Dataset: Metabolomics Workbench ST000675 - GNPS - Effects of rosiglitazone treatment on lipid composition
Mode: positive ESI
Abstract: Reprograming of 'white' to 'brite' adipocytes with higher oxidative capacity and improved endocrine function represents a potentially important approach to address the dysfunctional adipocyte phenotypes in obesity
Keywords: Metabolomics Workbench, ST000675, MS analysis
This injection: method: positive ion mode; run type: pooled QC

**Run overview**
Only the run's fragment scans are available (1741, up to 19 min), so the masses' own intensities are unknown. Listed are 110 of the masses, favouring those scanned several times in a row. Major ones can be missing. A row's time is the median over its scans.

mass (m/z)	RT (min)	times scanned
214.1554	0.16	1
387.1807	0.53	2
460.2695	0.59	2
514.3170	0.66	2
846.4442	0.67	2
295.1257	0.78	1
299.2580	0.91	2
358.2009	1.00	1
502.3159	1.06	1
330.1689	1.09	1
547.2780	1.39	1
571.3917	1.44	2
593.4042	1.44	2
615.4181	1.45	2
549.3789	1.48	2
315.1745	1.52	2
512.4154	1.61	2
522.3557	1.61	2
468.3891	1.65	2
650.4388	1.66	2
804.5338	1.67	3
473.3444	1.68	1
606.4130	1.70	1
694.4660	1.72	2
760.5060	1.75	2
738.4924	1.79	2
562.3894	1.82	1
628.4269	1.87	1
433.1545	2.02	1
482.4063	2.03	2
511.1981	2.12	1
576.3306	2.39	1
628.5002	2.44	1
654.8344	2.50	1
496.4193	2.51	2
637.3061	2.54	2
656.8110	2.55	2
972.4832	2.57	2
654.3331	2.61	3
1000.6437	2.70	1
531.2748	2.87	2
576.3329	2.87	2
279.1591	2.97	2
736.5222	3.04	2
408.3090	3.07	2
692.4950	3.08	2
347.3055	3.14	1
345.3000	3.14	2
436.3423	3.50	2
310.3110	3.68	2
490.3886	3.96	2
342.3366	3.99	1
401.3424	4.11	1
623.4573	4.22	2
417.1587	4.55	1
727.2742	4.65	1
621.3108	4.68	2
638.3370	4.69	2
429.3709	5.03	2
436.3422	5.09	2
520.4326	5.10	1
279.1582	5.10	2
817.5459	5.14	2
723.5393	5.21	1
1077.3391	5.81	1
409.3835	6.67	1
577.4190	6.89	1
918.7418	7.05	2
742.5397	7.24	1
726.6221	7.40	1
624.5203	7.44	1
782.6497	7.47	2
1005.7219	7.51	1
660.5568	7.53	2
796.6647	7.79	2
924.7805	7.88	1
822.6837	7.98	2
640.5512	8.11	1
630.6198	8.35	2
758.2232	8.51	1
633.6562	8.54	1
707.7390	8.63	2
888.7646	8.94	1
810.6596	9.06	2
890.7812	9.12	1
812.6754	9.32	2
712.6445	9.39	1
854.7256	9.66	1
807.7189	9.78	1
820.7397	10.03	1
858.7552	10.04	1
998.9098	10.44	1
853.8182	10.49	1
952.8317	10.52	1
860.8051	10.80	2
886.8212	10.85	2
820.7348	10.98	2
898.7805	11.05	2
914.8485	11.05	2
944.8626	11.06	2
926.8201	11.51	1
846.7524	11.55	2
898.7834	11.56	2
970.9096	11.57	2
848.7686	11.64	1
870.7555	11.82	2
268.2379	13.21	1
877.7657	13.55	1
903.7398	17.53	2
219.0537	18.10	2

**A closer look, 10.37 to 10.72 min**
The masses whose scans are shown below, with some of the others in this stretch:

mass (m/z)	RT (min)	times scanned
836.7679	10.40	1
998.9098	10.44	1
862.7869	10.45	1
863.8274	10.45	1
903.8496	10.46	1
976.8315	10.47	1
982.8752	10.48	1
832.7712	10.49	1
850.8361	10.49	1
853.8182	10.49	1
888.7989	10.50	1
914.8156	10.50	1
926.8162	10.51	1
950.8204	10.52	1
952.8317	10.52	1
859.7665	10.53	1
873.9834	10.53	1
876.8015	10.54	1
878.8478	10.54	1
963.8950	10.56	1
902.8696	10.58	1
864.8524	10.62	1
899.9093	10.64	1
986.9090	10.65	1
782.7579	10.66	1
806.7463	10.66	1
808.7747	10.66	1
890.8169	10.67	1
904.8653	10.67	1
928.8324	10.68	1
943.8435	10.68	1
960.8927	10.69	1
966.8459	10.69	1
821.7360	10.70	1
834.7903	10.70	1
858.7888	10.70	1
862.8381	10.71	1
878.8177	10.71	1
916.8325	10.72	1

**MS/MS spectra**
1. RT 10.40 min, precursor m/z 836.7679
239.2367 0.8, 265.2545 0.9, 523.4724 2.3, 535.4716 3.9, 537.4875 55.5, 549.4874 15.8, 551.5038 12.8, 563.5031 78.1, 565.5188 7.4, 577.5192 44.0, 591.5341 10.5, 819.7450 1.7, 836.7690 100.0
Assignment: Peaks explained: 577.5192 C37H69O4+, 563.5031 C36H67O4+, 549.4874 C35H65O4+, 537.4875 C34H65O4+. Level 3: TG 49:1 | C52H98O6 | [M+NH4]+. Sum composition; the individual chains are not resolved.

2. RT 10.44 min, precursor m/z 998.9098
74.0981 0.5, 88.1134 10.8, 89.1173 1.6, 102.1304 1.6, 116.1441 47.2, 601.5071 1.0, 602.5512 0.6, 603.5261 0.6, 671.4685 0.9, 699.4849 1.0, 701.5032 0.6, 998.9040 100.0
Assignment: By mass alone: 116.1441 C7H18N+, 88.1134 C5H14N+. No formula scored well. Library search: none.

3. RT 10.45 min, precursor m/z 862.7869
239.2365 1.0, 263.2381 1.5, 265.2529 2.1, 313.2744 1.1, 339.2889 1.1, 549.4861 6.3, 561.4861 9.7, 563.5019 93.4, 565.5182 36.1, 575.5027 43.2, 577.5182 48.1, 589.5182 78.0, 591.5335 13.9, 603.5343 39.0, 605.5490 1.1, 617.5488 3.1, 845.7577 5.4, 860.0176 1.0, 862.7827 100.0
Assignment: Assigned product ions: 589.5182 C38H69O4+, 563.5019 C36H67O4+. [M+NH4]+ of TG 51:2, C54H100O6 (rule-based lipid annotation).

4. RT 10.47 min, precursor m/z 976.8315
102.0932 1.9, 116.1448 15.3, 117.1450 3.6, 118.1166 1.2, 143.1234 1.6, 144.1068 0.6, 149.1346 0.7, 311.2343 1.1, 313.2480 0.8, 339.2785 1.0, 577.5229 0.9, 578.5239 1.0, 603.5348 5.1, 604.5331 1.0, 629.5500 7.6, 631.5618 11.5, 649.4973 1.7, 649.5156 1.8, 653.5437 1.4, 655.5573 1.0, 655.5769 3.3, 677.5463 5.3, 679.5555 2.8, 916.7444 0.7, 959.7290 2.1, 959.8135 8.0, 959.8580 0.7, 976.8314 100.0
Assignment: Fragments: 959.8135 C63H107O6+, 629.5500 C41H73O4+, 603.5348 C39H71O4+. Ion formula C63H110NO6+; adduct and structure open. (p = 0.94)

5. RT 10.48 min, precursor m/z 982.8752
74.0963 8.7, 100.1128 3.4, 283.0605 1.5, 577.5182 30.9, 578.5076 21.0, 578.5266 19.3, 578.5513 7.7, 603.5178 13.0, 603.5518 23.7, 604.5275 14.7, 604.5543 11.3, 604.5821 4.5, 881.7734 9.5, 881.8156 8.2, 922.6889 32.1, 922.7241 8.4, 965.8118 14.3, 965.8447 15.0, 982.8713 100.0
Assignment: By mass alone: 100.1128 C6H14N+, 74.0963 C4H12N+. No formula scored well. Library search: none.

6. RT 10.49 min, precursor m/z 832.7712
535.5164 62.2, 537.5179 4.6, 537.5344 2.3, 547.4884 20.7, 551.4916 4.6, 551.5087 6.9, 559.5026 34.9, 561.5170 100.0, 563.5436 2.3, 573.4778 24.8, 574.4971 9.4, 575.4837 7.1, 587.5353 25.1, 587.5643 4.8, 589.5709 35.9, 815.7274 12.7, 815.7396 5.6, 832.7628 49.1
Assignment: Fragments: 587.5643 C36H75O5+, 551.5087 C35H67O4+. Best ion formula, uncertain: C53H102NO5+.

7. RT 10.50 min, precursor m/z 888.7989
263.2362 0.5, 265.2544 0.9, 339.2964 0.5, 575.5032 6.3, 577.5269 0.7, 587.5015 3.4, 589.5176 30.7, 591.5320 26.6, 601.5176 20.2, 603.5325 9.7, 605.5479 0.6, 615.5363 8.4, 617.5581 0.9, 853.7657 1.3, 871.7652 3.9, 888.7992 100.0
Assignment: Level 3: TG 53:3 | C56H102O6 | [M+NH4]+. Sum composition; the individual chains are not resolved.

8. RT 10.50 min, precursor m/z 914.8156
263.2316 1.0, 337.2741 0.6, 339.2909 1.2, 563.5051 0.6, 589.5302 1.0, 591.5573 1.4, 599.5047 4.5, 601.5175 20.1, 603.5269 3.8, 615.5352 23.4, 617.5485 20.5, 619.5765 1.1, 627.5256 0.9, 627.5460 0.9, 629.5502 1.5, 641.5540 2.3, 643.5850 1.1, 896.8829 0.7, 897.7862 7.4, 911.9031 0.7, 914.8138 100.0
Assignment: Assigned ions: 897.7862 C58H105O6+, 617.5485 C40H73O4+, 615.5352 C40H71O4+, 601.5175 C39H69O4+. Lipid: TG 55:4 (C58H104O6, [M+NH4]+). Only the total of carbons and double bonds is known.

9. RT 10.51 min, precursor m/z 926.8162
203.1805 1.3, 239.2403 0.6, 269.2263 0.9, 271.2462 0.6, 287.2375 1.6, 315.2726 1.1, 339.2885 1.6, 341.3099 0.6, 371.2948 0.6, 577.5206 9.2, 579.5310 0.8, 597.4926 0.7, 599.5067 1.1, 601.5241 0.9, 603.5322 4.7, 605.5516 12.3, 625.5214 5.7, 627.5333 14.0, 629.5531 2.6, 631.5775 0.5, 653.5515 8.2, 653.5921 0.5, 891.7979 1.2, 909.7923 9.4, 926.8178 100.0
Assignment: Lipid: TG 56:5 (C59H104O6, [M+NH4]+).

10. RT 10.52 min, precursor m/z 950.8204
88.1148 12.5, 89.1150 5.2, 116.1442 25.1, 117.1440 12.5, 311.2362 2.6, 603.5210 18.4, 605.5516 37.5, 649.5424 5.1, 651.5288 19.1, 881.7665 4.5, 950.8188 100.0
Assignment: Assigned ions: 881.7665 C57H101O6+, 649.5424 C40H73O6+, 605.5516 C39H73O4+. Ion formula C61H108NO6+; adduct and structure open. (p = 0.99) Likely class: Glycerolipids.

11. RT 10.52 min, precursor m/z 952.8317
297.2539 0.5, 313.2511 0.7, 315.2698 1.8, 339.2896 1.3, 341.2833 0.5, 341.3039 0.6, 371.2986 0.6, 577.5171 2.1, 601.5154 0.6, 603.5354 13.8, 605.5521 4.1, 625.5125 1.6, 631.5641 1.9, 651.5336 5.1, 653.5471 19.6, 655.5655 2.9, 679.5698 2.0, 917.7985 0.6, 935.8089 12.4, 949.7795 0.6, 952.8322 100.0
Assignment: Fragment formulas: 653.5471 C43H73O4+, 603.5354 C39H71O4+. [M+NH4]+ of TG 58:6, C61H106O6 (rule-based lipid annotation).

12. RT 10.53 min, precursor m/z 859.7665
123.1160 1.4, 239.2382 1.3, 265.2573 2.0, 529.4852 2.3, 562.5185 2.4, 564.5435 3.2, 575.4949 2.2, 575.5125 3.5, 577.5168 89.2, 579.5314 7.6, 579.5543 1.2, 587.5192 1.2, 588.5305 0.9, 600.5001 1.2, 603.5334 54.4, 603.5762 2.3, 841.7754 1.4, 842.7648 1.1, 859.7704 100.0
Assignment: Peaks explained: 603.5334 C39H71O4+, 577.5168 C37H69O4+. Likely formula C55H102O6 ([M+H]+, ion C55H103O6+). (p = 0.98)

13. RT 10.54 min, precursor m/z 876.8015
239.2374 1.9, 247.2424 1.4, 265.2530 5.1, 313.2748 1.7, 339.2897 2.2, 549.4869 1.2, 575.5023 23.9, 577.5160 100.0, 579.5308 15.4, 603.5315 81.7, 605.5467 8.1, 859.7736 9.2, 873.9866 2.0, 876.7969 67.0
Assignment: [M+NH4]+ of TG 52:2, C55H102O6 (rule-based lipid annotation).

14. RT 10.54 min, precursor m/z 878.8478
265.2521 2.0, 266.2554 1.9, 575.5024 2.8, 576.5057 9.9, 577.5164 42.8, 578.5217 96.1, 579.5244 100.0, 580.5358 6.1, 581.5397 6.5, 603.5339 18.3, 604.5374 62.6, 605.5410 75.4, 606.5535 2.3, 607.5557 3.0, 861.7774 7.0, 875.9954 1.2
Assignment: Best ion formula, uncertain: C56H112NO5+.

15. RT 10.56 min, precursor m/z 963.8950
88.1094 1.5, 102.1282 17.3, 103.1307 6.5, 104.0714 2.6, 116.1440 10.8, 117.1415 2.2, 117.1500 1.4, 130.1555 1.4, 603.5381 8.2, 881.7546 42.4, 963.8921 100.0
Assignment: By mass alone: 116.1440 C7H18N+, 104.0714 C4H10NO2+, 102.1282 C6H16N+. No formula scored well. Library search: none.

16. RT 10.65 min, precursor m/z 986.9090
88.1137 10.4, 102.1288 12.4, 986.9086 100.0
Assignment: Best ion formula, uncertain: C63H120NO6+. (p = 0.80) Likely class: Glycerolipids.

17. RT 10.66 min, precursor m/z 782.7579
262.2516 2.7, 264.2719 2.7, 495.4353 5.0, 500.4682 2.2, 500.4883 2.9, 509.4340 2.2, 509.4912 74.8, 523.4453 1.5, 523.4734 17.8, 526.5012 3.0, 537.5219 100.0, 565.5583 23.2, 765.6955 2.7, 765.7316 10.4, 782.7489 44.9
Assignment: Fragments: 565.5583 C37H73O3+, 537.5219 C35H69O3+, 509.4912 C33H65O3+. Likely formula C49H96O5 ([M+NH4]+, ion C49H100NO5+). (p = 0.98) Likely class: Glycerolipids.

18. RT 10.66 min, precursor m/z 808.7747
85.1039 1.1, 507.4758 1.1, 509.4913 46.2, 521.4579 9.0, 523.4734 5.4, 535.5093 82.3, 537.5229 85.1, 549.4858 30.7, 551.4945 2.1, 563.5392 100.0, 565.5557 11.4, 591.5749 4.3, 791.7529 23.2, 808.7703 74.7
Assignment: Fragment formulas: 563.5392 C37H71O3+, 537.5229 C35H69O3+, 535.5093 C35H67O3+, 509.4913 C33H65O3+. Likely formula C51H98O5 ([M+NH4]+, ion C51H102NO5+). (p = 1.00)

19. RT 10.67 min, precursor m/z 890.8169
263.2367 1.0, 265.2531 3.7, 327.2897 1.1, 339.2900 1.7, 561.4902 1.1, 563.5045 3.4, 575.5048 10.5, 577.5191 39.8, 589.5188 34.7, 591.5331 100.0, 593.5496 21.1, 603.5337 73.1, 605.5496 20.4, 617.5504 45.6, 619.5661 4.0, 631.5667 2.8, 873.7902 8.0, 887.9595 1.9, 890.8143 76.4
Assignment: Assigned product ions: 617.5504 C40H73O4+, 603.5337 C39H71O4+, 591.5331 C38H71O4+. Lipid: TG 53:2 (C56H104O6, [M+NH4]+).

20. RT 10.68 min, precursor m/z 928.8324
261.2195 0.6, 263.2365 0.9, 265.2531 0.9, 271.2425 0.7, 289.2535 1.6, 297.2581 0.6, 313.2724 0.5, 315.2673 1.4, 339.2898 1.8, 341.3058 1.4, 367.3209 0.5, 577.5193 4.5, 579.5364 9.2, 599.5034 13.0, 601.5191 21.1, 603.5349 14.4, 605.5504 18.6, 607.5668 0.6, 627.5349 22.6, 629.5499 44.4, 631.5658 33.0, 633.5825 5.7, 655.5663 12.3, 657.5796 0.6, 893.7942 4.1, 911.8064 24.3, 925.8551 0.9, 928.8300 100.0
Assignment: Assigned product ions: 911.8064 C59H107O6+, 631.5658 C41H75O4+, 629.5499 C41H73O4+, 627.5349 C41H71O4+, 605.5504 C39H73O4+, 601.5191 C39H69O4+. triacylglycerol; TG 56:4; C59H106O6; [M+NH4]+.

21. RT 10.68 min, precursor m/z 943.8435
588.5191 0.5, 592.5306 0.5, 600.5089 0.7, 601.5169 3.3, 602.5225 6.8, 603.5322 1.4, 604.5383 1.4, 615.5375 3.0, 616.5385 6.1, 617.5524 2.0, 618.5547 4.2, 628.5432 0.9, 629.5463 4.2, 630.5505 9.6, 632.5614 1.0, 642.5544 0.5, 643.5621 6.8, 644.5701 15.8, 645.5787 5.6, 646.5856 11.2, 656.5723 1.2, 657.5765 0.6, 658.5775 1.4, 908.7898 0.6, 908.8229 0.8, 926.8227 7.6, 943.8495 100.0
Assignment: Mass differences fit NH3 to 926.8227. No formula scored well. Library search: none. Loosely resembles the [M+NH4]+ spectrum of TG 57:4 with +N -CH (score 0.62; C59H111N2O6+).

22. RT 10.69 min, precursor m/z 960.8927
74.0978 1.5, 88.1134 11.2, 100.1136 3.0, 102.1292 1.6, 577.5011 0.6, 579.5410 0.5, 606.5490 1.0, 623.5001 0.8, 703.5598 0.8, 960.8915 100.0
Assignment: Best ion formula, uncertain: C61H118NO6+. (p = 0.78)

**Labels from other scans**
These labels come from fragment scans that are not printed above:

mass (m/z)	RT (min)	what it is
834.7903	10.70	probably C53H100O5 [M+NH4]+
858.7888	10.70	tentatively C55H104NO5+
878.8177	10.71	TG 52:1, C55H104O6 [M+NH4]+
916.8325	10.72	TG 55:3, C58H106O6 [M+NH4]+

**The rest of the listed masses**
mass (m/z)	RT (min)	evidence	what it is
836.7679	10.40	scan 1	TG 49:1, C52H98O6 [M+NH4]+
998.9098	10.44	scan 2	unlabelled
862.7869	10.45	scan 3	TG 51:2, C54H100O6 [M+NH4]+
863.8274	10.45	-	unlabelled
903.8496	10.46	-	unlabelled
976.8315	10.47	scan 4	C63H110NO6+
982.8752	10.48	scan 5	unlabelled
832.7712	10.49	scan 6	tentatively C53H102NO5+
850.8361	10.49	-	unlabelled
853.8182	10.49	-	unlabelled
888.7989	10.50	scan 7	TG 53:3, C56H102O6 [M+NH4]+
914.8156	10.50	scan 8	TG 55:4, C58H104O6 [M+NH4]+
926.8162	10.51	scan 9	TG 56:5, C59H104O6 [M+NH4]+
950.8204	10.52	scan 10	C61H108NO6+
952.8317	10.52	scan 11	TG 58:6, C61H106O6 [M+NH4]+
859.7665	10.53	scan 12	probably C55H102O6 [M+H]+
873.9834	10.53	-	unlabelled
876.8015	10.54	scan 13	TG 52:2, C55H102O6 [M+NH4]+
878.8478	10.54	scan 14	tentatively C56H112NO5+
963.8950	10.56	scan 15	unlabelled
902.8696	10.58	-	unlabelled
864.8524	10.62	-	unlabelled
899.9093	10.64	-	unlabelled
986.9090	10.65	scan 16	tentatively C63H120NO6+
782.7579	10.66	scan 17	probably C49H96O5 [M+NH4]+
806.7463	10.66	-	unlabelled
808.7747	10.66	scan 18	probably C51H98O5 [M+NH4]+
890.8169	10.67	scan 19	TG 53:2, C56H104O6 [M+NH4]+
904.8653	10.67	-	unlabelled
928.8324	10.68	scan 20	TG 56:4, C59H106O6 [M+NH4]+
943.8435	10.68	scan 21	unlabelled
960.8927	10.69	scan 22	tentatively C61H118NO6+
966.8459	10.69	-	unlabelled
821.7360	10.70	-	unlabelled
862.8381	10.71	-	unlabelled